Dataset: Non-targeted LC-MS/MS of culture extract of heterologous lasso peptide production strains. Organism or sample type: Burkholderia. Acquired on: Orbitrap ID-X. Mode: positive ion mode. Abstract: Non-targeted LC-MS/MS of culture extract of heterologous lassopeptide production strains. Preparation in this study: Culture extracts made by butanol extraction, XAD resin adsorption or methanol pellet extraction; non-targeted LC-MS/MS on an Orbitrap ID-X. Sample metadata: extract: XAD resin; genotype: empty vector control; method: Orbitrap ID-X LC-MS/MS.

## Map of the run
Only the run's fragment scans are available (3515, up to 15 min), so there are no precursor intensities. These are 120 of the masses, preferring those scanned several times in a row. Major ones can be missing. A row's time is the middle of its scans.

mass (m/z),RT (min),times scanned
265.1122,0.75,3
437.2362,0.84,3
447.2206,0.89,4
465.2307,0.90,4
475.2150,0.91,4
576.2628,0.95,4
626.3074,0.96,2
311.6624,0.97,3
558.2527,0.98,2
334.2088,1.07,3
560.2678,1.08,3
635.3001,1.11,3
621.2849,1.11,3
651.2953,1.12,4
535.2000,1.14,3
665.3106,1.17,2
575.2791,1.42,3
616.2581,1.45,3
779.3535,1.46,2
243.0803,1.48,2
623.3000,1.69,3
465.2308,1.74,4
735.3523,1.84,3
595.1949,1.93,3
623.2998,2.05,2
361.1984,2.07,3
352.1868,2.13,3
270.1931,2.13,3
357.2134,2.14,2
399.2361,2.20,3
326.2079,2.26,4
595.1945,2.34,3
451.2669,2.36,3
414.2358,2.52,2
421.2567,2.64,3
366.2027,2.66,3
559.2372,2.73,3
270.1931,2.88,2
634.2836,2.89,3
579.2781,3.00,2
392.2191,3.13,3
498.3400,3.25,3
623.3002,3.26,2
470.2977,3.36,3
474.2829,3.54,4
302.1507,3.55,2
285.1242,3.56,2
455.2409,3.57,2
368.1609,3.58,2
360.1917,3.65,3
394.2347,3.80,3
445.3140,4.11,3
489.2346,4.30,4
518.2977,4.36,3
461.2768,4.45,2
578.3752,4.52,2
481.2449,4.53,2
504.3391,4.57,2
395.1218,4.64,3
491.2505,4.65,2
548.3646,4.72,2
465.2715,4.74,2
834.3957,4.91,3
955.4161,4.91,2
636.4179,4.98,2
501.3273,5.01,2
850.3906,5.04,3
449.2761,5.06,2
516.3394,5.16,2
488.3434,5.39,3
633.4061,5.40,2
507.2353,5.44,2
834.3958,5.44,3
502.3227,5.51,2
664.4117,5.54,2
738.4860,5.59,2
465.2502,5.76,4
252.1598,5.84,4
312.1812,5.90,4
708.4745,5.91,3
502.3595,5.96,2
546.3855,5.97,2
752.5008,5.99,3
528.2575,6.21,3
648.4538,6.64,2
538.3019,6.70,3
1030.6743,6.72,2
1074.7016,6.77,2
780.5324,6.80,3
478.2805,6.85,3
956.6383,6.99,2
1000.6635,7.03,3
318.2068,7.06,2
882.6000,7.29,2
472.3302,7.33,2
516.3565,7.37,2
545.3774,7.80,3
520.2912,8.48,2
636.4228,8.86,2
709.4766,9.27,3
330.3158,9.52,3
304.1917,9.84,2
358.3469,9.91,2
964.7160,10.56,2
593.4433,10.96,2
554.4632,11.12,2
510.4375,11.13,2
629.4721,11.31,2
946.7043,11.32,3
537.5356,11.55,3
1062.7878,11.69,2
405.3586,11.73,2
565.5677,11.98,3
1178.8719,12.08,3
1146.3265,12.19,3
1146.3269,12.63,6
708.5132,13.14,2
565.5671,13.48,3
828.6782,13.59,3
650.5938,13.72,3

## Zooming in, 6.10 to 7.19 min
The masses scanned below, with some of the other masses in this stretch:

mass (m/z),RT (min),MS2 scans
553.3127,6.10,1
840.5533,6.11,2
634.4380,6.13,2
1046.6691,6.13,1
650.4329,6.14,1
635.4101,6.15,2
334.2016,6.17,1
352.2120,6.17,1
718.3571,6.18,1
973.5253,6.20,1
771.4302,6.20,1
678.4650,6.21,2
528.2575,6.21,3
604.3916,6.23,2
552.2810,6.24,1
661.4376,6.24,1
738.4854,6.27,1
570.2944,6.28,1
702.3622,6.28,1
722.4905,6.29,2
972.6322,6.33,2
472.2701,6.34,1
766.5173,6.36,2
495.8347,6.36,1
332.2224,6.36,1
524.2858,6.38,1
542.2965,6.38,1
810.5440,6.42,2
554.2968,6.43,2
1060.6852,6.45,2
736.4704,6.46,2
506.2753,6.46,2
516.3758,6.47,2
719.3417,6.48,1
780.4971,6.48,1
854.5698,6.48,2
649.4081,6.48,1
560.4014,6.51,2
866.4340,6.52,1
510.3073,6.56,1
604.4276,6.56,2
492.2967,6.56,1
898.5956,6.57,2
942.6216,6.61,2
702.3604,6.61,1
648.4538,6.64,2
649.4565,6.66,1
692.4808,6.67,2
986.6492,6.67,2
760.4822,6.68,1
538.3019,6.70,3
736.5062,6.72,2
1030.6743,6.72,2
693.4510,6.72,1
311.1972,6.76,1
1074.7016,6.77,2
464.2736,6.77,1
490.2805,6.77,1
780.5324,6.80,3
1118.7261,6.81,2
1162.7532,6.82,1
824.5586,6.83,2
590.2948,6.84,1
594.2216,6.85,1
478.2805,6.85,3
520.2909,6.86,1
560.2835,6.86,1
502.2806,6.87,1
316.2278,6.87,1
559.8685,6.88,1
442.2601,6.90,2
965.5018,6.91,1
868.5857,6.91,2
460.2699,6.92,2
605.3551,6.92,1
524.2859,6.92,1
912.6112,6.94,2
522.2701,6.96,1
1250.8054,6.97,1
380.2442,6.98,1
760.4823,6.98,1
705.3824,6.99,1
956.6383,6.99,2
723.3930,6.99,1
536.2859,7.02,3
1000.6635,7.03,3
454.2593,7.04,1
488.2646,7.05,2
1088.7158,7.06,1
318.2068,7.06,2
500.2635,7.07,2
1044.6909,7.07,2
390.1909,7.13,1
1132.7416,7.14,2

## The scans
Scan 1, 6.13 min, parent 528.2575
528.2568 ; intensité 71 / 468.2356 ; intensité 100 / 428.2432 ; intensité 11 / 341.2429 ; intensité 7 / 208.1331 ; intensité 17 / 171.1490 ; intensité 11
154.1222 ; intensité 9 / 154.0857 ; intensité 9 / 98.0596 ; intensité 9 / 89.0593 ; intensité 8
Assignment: Likely formula C27H39NO8 ([M+Na]+, ion C27H39NNaO8+). Confidence 0.97.
Assigned peaks: 528.2568 C27H39NNaO8+ (precursor) | 468.2356 C25H35NNaO6+ | 428.2432 C25H34NO5+ | 208.1331 C12H18NO2+ | 154.1222 C9H16NO+ | 154.0857 C8H12NO2+ | 98.0596 C5H8NO+
Chance of each structure for C27H39NO8 [M+Na]+: CC(=O)OC(C)C=CC(=O)NC1CC(C)C(CC=C(C)C=CC2OC(C)(O)CC3(CO3)C2=O)OC1C (in silico) (14%) | CC(=O)OC(C)C=CC(=O)NC1CC(C)C(CC=C(C)C=CC2OC(CC=O)CC3(CO3)O2)OC1C (5%) | CC(=O)OC(C)C=CC(=O)NC1CC(C)C(CC=C(C)C=CC2OC(C)=C(O)C3(CO3)C2O)OC1C (in silico) (3%) | other (78%)

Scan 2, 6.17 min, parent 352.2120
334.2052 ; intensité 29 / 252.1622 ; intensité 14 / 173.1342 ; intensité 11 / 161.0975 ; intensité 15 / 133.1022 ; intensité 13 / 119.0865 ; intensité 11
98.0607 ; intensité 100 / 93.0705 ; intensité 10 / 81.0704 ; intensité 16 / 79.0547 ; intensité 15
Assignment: Likely formula C19H29NO5 ([M+H]+, ion C19H30NO5+). Confidence 0.93.
Assigned peaks: 119.0865 C9H11+ | 98.0607 C5H8NO+ | 93.0705 C7H9+ | 81.0704 C6H9+ | 79.0547 C6H7+
Chance of each structure for C19H29NO5 [M+H]+: CC(=O)OC(C)C=CC(=O)NC1CC(C)C(CC=C(C)C=O)OC1C (11%) | CC(C=CC(=O)O)=CCC1OC(C)C(NC(=O)C=CC(C)O)CC1C (in silico) (4%) | other (85%)

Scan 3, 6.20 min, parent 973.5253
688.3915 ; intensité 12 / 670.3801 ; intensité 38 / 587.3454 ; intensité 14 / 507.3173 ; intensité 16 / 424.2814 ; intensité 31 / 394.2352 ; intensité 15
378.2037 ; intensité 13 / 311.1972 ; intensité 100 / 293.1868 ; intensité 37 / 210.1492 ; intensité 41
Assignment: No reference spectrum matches. No confident formula.

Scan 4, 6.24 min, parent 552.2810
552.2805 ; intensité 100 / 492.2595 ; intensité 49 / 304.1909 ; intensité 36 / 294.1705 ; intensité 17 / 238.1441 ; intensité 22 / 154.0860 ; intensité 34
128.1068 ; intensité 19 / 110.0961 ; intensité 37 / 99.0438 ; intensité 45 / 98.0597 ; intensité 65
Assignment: Composition C28H42NO10+; not identified further. Confidence 0.99.
Assigned peaks: 552.2805 C28H42NO10+ (precursor) | 492.2595 C26H38NO8+ | 304.1909 C18H26NO3+ | 294.1705 C16H24NO4+ | 238.1441 C13H20NO3+ | 154.0860 C8H12NO2+ | 128.1068 C7H14NO+ | 110.0961 C7H12N+ | 99.0438 C5H7O2+ | 98.0597 C5H8NO+

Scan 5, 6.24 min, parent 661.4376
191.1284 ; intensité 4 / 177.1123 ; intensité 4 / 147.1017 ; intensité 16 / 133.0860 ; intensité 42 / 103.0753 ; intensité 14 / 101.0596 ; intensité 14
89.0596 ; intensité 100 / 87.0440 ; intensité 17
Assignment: Composition C31H65O14+; not identified further. This ion alone may not settle the call. Confidence 0.93.
Assigned peaks: 191.1284 C9H19O4+ | 177.1123 C8H17O4+ | 147.1017 C7H15O3+ | 103.0753 C5H11O2+ | 101.0596 C5H9O2+ | 89.0596 C4H9O2+ | 87.0440 C4H7O2+

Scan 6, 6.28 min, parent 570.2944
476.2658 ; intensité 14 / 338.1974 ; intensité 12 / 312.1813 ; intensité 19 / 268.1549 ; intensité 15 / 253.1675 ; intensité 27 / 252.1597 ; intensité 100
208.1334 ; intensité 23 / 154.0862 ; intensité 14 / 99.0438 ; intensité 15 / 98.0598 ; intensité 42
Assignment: Likely formula C28H43NO11 ([M+H]+, ion C28H44NO11+). Confidence 0.80.
Assigned peaks: 476.2658 C26H38NO7+ | 338.1974 C18H28NO5+ | 312.1813 C16H26NO5+ | 268.1549 C14H22NO4+ | 253.1675 C14H23NO3+• | 252.1597 C14H22NO3+ | 208.1334 C12H18NO2+ | 154.0862 C8H12NO2+ | 99.0438 C5H7O2+ | 98.0598 C5H8NO+

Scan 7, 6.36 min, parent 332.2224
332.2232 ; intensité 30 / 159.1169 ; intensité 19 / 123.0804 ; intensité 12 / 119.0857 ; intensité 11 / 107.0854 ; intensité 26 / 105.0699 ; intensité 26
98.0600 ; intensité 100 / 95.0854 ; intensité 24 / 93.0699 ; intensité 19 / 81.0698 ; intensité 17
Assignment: Composition C20H30NO3+; not identified further. Confidence 1.00.
Assigned peaks: 332.2232 C20H30NO3+ (precursor) | 159.1169 C12H15+ | 123.0804 C8H11O+ | 119.0857 C9H11+ | 107.0854 C8H11+ | 105.0699 C8H9+ | 98.0600 C5H8NO+ | 95.0854 C7H11+ | 93.0699 C7H9+ | 81.0698 C6H9+

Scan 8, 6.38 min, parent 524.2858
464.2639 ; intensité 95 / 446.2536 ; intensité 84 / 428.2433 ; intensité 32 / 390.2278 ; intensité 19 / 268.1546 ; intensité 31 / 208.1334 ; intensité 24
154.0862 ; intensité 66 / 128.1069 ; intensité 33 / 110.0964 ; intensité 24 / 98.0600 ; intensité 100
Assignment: Likely formula C27H41NO9 ([M+H]+, ion C27H42NO9+). Confidence 0.89.
Assigned peaks: 464.2639 C25H38NO7+ | 446.2536 C25H36NO6+ | 428.2433 C25H34NO5+ | 390.2278 C22H32NO5+ | 268.1546 C14H22NO4+ | 208.1334 C12H18NO2+ | 154.0862 C8H12NO2+ | 128.1069 C7H14NO+ | 110.0964 C7H12N+ | 98.0600 C5H8NO+
Chance of each structure: CC(=O)OC(C)C=CC(=O)NC1CC(C)C(CC=C(C)C=CC2OC(C)(O)C(O)C3(CO3)C2O)OC1C as [M+H]+ (18%) | CC(=O)OC(C)C=CC(=O)NC1CC(C)C(CC=C(C)C=CC2OC(C)(O)C(O)C(O)(CO)C2O)OC1C as [M+H-H2O]+ (9%) | other (73%)

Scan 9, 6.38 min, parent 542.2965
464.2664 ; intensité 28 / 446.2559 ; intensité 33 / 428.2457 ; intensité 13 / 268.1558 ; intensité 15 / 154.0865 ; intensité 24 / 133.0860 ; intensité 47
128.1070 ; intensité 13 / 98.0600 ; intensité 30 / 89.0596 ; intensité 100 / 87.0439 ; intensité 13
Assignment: Tentatively CC(=O)OC(C)C=CC(=O)NC1CC(C)C(CC=C(C)C=CC2OC(C)(O)C(O)C(O)(CO)C2O)OC1C or a related isomer (C27H43NO10, [M+H]+). Confidence 0.51.
Assigned peaks: 154.0865 C8H12NO2+ | 128.1070 C7H14NO+ | 98.0600 C5H8NO+ | 89.0596 C4H9O2+ | 87.0439 C4H7O2+
Chance of each structure for C27H43NO10 [M+H]+: CC(=O)OC(C)C=CC(=O)NC1CC(C)C(CC=C(C)C=CC2OC(C)(O)C(O)C(O)(CO)C2O)OC1C (19%) | other (81%)

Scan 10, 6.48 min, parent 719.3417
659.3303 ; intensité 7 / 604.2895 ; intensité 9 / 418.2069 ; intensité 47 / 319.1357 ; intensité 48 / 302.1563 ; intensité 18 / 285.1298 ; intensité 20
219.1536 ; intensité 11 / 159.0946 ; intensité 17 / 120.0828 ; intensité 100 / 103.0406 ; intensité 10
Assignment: Best ion formula, uncertain: C37H47N6O9+.

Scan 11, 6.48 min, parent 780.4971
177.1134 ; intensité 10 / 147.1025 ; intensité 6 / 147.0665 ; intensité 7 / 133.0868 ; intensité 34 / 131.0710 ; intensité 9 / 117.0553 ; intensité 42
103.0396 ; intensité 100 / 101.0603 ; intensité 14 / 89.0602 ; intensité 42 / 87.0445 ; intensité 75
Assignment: Likely formula C35H70O17 ([M+NH4]+, ion C35H74NO17+). Confidence 0.96.
Assigned peaks: 147.1025 C7H15O3+ | 131.0710 C6H11O3+ | 117.0553 C5H9O3+ | 103.0396 C4H7O3+ | 101.0603 C5H9O2+ | 89.0602 C4H9O2+ | 87.0445 C4H7O2+
Chance of each structure for C35H70O17 [M+NH4]+: COCCOCCOCCOCCOCCOCCOCCOCCOCCOCCOCCOCCOCCOCCOCC(=O)OC(C)(C)C (34%) | CC(C)(C)OC(=O)CCOCCOCCOCCOCCOCCOCCOCCOCCOCCOCCOCCOCCOCCOCCO (4%) | other (62%)

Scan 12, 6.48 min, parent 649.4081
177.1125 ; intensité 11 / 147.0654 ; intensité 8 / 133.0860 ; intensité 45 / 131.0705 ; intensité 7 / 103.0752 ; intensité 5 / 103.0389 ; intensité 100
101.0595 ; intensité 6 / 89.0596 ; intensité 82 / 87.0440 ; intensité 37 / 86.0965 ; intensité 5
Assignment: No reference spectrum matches. Tentative formulas, best first: C35H57N2O9+ 0.18. By mass alone: 147.0654 C6H11O4+, 131.0705 C6H11O3+, 103.0389 C4H7O3+, 101.0595 C5H9O2+, 89.0596 C4H9O2+, 87.0440 C4H7O2+. Often a marker: 89.0596 (polyethylene glycol unit); isomers are possible.

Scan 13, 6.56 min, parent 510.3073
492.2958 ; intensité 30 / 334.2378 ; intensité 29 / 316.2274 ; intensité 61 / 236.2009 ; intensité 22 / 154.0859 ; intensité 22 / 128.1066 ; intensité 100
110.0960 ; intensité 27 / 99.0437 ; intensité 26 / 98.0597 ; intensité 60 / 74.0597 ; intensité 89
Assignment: Composition C27H44NO8+; not identified further. Confidence 1.00.
Assigned peaks: 492.2958 C27H42NO7+ | 334.2378 C20H32NO3+ | 316.2274 C20H30NO2+ | 236.2009 C15H26NO+ | 154.0859 C8H12NO2+ | 128.1066 C7H14NO+ | 110.0960 C7H12N+ | 99.0437 C5H7O2+ | 98.0597 C5H8NO+ | 74.0597 C3H8NO+

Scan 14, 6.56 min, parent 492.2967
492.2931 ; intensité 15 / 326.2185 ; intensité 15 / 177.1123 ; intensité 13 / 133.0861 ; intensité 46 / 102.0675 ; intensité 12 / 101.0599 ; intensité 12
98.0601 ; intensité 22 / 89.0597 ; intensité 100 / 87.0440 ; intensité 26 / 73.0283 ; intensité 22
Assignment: Best ion formula, uncertain: C27H42NO7+. A better scan would help confirm this. Confidence 0.87.
Assigned peaks: 492.2931 C27H42NO7+ (precursor) | 326.2185 C14H32NO7+ | 101.0599 C5H9O2+ | 98.0601 C5H8NO+ | 87.0440 C4H7O2+ | 73.0283 C3H5O2+

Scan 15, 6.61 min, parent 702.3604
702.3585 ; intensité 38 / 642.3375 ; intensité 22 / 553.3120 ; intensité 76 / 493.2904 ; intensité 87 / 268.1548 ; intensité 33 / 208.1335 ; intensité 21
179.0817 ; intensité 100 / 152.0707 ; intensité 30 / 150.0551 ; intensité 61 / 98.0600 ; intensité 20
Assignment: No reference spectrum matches. Tentative formulas, best first: C36H52N3O11+ 0.43. Losses from the precursor: C2H4O2 to 642.3375. By mass alone: 152.0707 C8H10NO2+, 98.0600 C5H8NO+.

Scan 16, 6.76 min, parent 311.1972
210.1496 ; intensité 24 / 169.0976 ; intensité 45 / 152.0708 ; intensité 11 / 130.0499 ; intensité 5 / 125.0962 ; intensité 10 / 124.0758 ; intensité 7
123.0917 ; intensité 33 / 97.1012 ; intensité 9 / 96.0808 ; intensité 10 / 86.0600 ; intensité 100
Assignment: Best ion formula, uncertain: C16H27N2O4+. Confidence 0.82.
Assigned peaks: 210.1496 C12H20NO2+ | 169.0976 C8H13N2O2+ | 152.0708 C8H10NO2+ | 130.0499 C5H8NO3+ | 124.0758 C7H10NO+ | 123.0917 C7H11N2+ | 97.1012 C7H13+ | 96.0808 C6H10N+ | 86.0600 C4H8NO+

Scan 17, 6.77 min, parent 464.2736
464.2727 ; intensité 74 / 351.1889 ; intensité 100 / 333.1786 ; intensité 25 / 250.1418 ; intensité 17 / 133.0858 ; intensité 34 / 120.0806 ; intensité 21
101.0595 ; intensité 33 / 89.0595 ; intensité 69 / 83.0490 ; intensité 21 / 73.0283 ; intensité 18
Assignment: Best ion formula, uncertain: C22H39N3NaO6+. Confidence 0.54.
Assigned peaks: 464.2727 C22H39N3NaO6+ (precursor) | 351.1889 C16H28N2NaO5+ | 333.1786 C16H26N2NaO4+ | 250.1418 C12H21NNaO3+ | 120.0806 C8H10N+ | 101.0595 C5H9O2+ | 83.0490 C5H7O+ | 73.0283 C3H5O2+

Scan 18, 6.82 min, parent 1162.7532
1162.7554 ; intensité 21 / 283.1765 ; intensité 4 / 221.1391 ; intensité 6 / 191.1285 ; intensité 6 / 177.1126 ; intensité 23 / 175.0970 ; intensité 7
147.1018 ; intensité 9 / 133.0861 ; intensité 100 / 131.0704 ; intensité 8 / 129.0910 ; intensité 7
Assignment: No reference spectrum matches. No confident formula. By mass alone: 147.1018 C7H15O3+, 131.0704 C6H11O3+, 129.0910 C7H13O2+.

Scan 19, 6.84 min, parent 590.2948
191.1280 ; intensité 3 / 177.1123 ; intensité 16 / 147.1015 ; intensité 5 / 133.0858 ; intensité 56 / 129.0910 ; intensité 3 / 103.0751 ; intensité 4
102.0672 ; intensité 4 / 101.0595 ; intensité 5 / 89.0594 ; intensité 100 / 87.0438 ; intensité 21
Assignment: Best ion formula, uncertain: C26H49KNO11+. This ion alone may not settle the call. Confidence 0.80.
Assigned peaks: 177.1123 C8H17O4+ | 147.1015 C7H15O3+ | 103.0751 C5H11O2+ | 101.0595 C5H9O2+ | 89.0594 C4H9O2+ | 87.0438 C4H7O2+

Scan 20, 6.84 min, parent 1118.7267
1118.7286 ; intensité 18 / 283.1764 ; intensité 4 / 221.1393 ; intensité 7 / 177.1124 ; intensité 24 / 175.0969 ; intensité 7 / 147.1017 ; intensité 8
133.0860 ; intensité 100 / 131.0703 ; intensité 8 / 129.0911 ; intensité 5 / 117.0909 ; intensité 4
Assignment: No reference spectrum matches. No confident formula. By mass alone: 147.1017 C7H15O3+, 131.0703 C6H11O3+.

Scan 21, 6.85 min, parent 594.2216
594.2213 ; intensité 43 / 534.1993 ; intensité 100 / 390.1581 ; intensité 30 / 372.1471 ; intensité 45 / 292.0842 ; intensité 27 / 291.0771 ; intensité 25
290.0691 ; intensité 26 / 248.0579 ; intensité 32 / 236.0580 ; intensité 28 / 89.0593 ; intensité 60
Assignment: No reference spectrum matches. Tentative formulas, best first: C27H37N3O10P+ 0.12. Losses from the precursor: C2H4O2 to 534.1993. By mass alone: 89.0593 C4H9O2+. Often a marker: 89.0593 (polyethylene glycol unit); isomers are possible.

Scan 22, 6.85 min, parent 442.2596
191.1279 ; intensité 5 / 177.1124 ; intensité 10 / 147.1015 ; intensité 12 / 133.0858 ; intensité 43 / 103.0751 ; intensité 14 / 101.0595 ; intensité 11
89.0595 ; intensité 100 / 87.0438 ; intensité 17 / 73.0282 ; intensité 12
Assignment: Best ion formula, uncertain: C26H36NO5+. This ion alone may not settle the call. Confidence 0.86.
Assigned peaks: 191.1279 C9H19O4+ | 147.1015 C7H15O3+ | 103.0751 C5H11O2+ | 101.0595 C5H9O2+ | 87.0438 C4H7O2+ | 73.0282 C3H5O2+

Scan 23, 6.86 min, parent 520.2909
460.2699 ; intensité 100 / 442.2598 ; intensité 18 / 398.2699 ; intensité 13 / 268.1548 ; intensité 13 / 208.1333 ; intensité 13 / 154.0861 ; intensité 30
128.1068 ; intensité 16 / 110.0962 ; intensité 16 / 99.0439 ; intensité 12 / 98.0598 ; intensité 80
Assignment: Likely formula C28H41NO8 ([M+H]+, ion C28H42NO8+). Confidence 0.85.
Assigned peaks: 460.2699 C26H38NO6+ | 442.2598 C26H36NO5+ | 398.2699 C25H36NO3+ | 268.1548 C14H22NO4+ | 208.1333 C12H18NO2+ | 154.0861 C8H12NO2+ | 128.1068 C7H14NO+ | 110.0962 C7H12N+ | 99.0439 C5H7O2+ | 98.0598 C5H8NO+
Chance of each structure: Thailanstatin D, CC(=O)OC(C)C=CC(=O)NC1CC(C)C(CC=C(C)C=CC2CC3(CO3)CC(CC(=O)O)O2)OC1C as [M+H]+ (20%) | CC(=O)OC(C)C=CC(=O)NC1CC(C)C(CC=C(C)C=CC2OC(CC(=O)O)CC(CO)C2O)OC1C as [M+H-H2O]+ (4%) | CC(=O)OC(C)C=CC(=O)NC1CC(C)C(CC=C(C)C=CC2OC(CC=O)CC3(CO3)C2O)OC1C as [M+H]+ (4%) | other (72%)

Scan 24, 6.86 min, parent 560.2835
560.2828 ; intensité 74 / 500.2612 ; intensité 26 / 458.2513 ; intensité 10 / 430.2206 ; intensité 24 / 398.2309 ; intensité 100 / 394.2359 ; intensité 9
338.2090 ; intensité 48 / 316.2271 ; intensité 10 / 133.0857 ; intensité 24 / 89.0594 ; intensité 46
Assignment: Likely formula C28H43NO9 ([M+Na]+, ion C28H43NNaO9+). Confidence 0.98.
Assigned peaks: 560.2828 C28H43NNaO9+ (precursor) | 500.2612 C26H39NNaO7+ | 458.2513 C24H37NNaO6+ | 430.2206 C22H33NNaO6+ | 398.2309 C22H33NNaO4+ | 394.2359 C23H33NNaO3+ | 338.2090 C20H29NNaO2+ | 316.2271 C20H30NO2+ | 89.0594 C4H9O2+
Chance of each structure for C28H43NO9 [M+Na]+: CC(=O)OC(C)C=CC(=O)NC1CC(C)C(CC=C(C)C=CC2CC(O)(CO)CC(CC(=O)O)O2)OC1C (in silico) (12%) | CC(=O)OC(C)C=CC(=O)NC1CC(C)C(CC=C(C)C=CC2CC(C)(O)CC(O)(CC(=O)O)O2)OC1C (9%) | COC(=O)CC1CC(O)C(O)C(C=CC(C)=CCC2OC(C)C(NC(=O)C=CC(C)OC(C)=O)CC2C)O1 (3%) | other (76%)

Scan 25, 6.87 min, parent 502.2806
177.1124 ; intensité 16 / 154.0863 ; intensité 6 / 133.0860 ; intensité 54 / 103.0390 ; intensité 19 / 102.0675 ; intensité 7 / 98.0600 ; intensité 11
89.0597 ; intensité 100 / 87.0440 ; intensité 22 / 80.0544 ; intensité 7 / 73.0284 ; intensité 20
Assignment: Appears at about the same time as scan 24, and the two masses fit one molecule, C28H43NO9, as [M+Na]+ there and [M+H-2H2O]+ here. That would make the ion C28H40NO7+.
Assigned peaks: 154.0863 C8H12NO2+ | 103.0390 C4H7O3+ | 98.0600 C5H8NO+ | 87.0440 C4H7O2+ | 73.0284 C3H5O2+

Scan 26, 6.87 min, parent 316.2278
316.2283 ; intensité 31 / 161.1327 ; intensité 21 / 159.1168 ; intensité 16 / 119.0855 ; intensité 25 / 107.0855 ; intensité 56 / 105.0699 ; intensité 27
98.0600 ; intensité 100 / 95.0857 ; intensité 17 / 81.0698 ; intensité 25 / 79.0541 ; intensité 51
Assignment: Composition C20H30NO2+; not identified further. Confidence 1.00.
Assigned peaks: 316.2283 C20H30NO2+ (precursor) | 161.1327 C12H17+ | 159.1168 C12H15+ | 119.0855 C9H11+ | 107.0855 C8H11+ | 105.0699 C8H9+ | 98.0600 C5H8NO+ | 95.0857 C7H11+ | 81.0698 C6H9+ | 79.0541 C6H7+

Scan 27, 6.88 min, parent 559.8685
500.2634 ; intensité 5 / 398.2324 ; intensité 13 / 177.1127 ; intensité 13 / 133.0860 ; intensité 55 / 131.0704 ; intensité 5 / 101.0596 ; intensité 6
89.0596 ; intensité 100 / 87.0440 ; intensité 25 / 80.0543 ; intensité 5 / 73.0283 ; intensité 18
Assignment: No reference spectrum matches. No confident formula. By mass alone: 131.0704 C6H11O3+, 101.0596 C5H9O2+, 89.0596 C4H9O2+, 87.0440 C4H7O2+, 73.0283 C3H5O2+. Often a marker: 89.0596 (polyethylene glycol unit); isomers are possible.

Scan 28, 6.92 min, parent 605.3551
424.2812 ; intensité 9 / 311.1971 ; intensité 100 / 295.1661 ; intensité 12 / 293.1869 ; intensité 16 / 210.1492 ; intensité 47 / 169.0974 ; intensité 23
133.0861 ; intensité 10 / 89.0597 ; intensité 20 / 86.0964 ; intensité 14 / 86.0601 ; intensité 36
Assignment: Best ion formula, uncertain: C31H49N4O8+. Confidence 0.53.
Assigned peaks: 424.2812 C22H38N3O5+ | 311.1971 C16H27N2O4+ | 295.1661 C15H23N2O4+ | 293.1869 C16H25N2O3+ | 210.1492 C12H20NO2+ | 169.0974 C8H13N2O2+ | 86.0964 C5H12N+ | 86.0601 C4H8NO+

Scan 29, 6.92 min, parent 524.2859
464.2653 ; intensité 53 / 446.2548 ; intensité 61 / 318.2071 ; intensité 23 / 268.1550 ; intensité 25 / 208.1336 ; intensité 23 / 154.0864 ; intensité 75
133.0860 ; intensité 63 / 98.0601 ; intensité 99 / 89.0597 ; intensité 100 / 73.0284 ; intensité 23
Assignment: Likely formula C27H41NO9 ([M+H]+, ion C27H42NO9+). Confidence 0.86.
Assigned peaks: 464.2653 C25H38NO7+ | 446.2548 C25H36NO6+ | 318.2071 C19H28NO3+ | 268.1550 C14H22NO4+ | 208.1336 C12H18NO2+ | 154.0864 C8H12NO2+ | 98.0601 C5H8NO+ | 89.0597 C4H9O2+ | 73.0284 C3H5O2+
Chance of each structure: CC(=O)OC(C)C=CC(=O)NC1CC(C)C(CC=C(C)C=CC2OC(C)(O)C(O)C3(CO3)C2O)OC1C as [M+H]+ (18%) | CC(=O)OC(C)C=CC(=O)NC1CC(C)C(CC=C(C)C=CC2OC(C)(O)C(O)C(O)(CO)C2O)OC1C as [M+H-H2O]+ (9%) | other (73%)

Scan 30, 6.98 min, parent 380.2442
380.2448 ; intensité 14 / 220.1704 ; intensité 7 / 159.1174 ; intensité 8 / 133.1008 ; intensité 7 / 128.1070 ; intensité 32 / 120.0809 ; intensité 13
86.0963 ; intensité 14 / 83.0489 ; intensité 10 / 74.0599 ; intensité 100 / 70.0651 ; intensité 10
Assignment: Composition C21H34NO5+; not identified further. Confidence 1.00.
Assigned peaks: 380.2448 C21H34NO5+ (precursor) | 220.1704 C14H22NO+ | 159.1174 C12H15+ | 128.1070 C7H14NO+ | 120.0809 C8H10N+ | 86.0963 C5H12N+ | 83.0489 C5H7O+ | 74.0599 C3H8NO+ | 70.0651 C4H8N+

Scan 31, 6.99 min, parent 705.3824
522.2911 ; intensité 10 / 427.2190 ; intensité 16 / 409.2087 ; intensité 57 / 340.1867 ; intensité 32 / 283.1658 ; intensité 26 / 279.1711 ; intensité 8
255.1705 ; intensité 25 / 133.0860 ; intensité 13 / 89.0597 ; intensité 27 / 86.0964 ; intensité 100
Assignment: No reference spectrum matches. No confident formula. By mass alone: 89.0597 C4H9O2+, 86.0964 C5H12N+. Often a marker: 89.0597 (polyethylene glycol unit), 86.0964 (leucine or isoleucine immonium); isomers are possible.

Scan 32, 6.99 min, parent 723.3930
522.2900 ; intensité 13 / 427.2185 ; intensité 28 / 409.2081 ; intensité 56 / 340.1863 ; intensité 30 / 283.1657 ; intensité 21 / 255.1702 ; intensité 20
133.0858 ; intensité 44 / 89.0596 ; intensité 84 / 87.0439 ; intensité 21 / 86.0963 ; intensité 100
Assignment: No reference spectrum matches. No confident formula. By mass alone: 89.0596 C4H9O2+, 87.0439 C4H7O2+, 86.0963 C5H12N+. Often a marker: 89.0596 (polyethylene glycol unit), 86.0963 (leucine or isoleucine immonium); isomers are possible.

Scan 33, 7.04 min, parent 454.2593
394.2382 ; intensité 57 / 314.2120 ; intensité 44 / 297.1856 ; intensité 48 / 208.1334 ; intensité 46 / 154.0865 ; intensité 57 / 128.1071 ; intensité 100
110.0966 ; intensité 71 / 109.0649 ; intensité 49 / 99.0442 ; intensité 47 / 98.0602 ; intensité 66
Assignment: Composition C27H36NO5+; not identified further. Confidence 0.99.
Assigned peaks: 394.2382 C25H32NO3+ | 314.2120 C20H28NO2+ | 297.1856 C20H25O2+ | 208.1334 C12H18NO2+ | 154.0865 C8H12NO2+ | 128.1071 C7H14NO+ | 110.0966 C7H12N+ | 109.0649 C7H9O+ | 99.0442 C5H7O2+ | 98.0602 C5H8NO+

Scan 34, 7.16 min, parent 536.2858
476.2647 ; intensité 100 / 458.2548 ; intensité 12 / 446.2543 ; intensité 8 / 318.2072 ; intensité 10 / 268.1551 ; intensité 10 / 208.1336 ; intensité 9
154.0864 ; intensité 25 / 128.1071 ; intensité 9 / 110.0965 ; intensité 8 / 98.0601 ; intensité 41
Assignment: Tentatively Thailanstatin A, CC(=O)OC(C)C=CC(=O)NC1CC(C)C(CC=C(C)C=CC2OC(CC(=O)O)CC3(CO3)C2O)OC1C or a related isomer (C28H41NO9, [M+H]+). Confidence 0.51.
Assigned peaks: 476.2647 C26H38NO7+ | 458.2548 C26H36NO6+ | 446.2543 C25H36NO6+ | 318.2072 C19H28NO3+ | 268.1551 C14H22NO4+ | 208.1336 C12H18NO2+ | 154.0864 C8H12NO2+ | 128.1071 C7H14NO+ | 110.0965 C7H12N+ | 98.0601 C5H8NO+
Chance of each structure for C28H41NO9 [M+H]+: Thailanstatin A, CC(=O)OC(C)C=CC(=O)NC1CC(C)C(CC=C(C)C=CC2OC(CC(=O)O)CC3(CO3)C2O)OC1C (35%) | other (65%)

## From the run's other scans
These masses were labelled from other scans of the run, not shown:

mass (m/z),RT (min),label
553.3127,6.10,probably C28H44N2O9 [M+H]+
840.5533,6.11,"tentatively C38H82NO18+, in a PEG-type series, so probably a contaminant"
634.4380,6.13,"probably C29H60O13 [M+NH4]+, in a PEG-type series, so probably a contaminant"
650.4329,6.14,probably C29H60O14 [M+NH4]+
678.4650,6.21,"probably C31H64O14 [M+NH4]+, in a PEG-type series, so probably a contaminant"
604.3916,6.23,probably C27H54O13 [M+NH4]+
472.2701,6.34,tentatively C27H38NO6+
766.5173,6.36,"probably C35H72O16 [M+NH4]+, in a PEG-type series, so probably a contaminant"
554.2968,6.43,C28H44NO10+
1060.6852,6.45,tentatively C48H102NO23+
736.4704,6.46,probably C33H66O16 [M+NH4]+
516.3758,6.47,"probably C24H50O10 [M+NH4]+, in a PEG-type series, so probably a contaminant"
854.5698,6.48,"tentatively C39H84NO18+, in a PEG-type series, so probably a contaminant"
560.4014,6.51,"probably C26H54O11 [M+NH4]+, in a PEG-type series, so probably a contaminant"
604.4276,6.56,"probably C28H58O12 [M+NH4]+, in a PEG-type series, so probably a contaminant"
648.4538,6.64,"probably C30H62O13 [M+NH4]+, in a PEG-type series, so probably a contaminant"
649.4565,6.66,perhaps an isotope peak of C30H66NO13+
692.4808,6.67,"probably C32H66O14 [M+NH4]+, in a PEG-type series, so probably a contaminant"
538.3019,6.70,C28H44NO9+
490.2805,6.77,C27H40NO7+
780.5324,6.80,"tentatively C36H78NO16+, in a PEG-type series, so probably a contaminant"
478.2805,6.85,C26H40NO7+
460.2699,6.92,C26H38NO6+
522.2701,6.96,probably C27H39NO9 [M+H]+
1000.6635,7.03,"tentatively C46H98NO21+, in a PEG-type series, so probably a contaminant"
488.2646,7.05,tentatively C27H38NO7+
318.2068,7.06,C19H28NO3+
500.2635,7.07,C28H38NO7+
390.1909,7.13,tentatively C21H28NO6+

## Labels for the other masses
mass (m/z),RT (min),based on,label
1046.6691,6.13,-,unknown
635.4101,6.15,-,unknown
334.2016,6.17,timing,probably [M+H-H2O]+ of the molecule that gives 352.2120 (C19H29NO5)
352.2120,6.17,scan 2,probably C19H29NO5 [M+H]+
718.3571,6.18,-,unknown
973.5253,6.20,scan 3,unknown
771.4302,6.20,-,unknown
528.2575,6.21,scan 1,probably C27H39NO8 [M+Na]+
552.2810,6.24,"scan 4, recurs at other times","C28H42NO10+ (perhaps background, or a peak's tail)"
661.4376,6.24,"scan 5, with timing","probably [M+H]+ of the molecule that gives 678.4650 (C31H64O14), in a PEG-type series, so probably a contaminant"
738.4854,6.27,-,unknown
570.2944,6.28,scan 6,probably C28H43NO11 [M+H]+
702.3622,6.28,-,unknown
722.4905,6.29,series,"likely a PEG-type polymer or detergent, in a series with steps of C2H4O"
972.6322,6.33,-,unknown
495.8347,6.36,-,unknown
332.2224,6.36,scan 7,C20H30NO3+
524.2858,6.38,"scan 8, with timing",probably [M+H-H2O]+ of the molecule that gives 542.2965 (C27H43NO10)
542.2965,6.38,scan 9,"tentatively CC(=O)OC(C)C=CC(=O)NC1CC(C)C(CC=C(C)C=CC2OC(C)(O)C(O)C(O)(CO)C2O)OC1C or an isomer, C27H43NO10 [M+H]+"
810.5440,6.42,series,"likely a PEG-type polymer or detergent, in a series with steps of C2H4O"
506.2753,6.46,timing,probably [M+H-2H2O]+ of the molecule that gives 542.2965 (C27H43NO10)
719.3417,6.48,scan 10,tentatively C37H47N6O9+
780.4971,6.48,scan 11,probably C35H70O17 [M+NH4]+
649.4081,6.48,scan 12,unknown
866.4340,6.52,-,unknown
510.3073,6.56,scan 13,C27H44NO8+
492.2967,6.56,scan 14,tentatively C27H42NO7+
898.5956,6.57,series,"likely a PEG-type polymer or detergent, in a series with steps of C2H4O"
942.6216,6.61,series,"likely a PEG-type polymer or detergent, in a series with steps of C2H4O"
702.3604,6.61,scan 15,unknown
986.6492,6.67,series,"likely a PEG-type polymer or detergent, in a series with steps of C2H4O"
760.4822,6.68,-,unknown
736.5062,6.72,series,"likely a PEG-type polymer or detergent, in a series with steps of C2H4O"
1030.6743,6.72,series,"likely a PEG-type polymer or detergent, in a series with steps of C2H4O"
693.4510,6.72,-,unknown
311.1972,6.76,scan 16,tentatively C16H27N2O4+
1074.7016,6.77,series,"likely a PEG-type polymer or detergent, in a series with steps of C2H4O"
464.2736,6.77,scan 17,tentatively C22H39N3NaO6+
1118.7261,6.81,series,"likely a PEG-type polymer or detergent, in a series with steps of C2H4O"
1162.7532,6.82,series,"likely a PEG-type polymer or detergent, in a series with steps of C2H4O"
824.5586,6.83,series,"likely a PEG-type polymer or detergent, in a series with steps of C2H4O"
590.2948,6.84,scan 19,tentatively C26H49KNO11+
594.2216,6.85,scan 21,unknown
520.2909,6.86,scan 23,probably C28H41NO8 [M+H]+
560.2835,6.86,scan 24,probably C28H43NO9 [M+Na]+
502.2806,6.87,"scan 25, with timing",probably [M+H-2H2O]+ of the molecule that gives 560.2835 (C28H43NO9)
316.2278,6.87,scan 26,C20H30NO2+
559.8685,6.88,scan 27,unknown
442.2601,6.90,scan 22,tentatively C26H36NO5+
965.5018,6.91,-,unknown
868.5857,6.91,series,"likely a PEG-type polymer or detergent, in a series with steps of C2H4O"
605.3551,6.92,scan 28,tentatively C31H49N4O8+
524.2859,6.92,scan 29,probably C27H41NO9 [M+H]+
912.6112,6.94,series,"likely a PEG-type polymer or detergent, in a series with steps of C2H4O"
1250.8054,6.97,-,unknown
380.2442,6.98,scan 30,C21H34NO5+
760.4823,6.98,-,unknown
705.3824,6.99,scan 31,unknown
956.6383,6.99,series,"likely a PEG-type polymer or detergent, in a series with steps of C2H4O"
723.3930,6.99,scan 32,unknown
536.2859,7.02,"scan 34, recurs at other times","tentatively Thailanstatin A or an isomer, C28H41NO9 [M+H]+ (perhaps background, or a peak's tail)"
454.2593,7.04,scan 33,C27H36NO5+
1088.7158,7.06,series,"likely a PEG-type polymer or detergent, in a series with steps of C2H4O"
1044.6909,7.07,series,"likely a PEG-type polymer or detergent, in a series with steps of C2H4O"
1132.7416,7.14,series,"likely a PEG-type polymer or detergent, in a series with steps of C2H4O"

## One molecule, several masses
- At 6.17 min, 2 masses probably come from one molecule, C19H29NO5: 352.2120 [M+H]+ and 334.2016 [M+H-H2O]+.
- At 6.21 min, 2 masses probably come from one molecule, C31H64O14, in a PEG-type series, so probably a contaminant: 678.4650 [M+NH4]+ and 661.4376 [M+H]+.
- At 6.38 min, 3 masses probably come from one molecule, tentatively CC(=O)OC(C)C=CC(=O)NC1CC(C)C(CC=C(C)C=CC2OC(C)(O)C(O)C(O)(CO)C2O)OC1C or an isomer (C27H43NO10): 542.2965 [M+H]+, 524.2858 [M+H-H2O]+ and 506.2753 [M+H-2H2O]+.
- At 6.86 min, 2 masses probably come from one molecule, C28H43NO9: 560.2835 [M+Na]+ and 502.2806 [M+H-2H2O]+.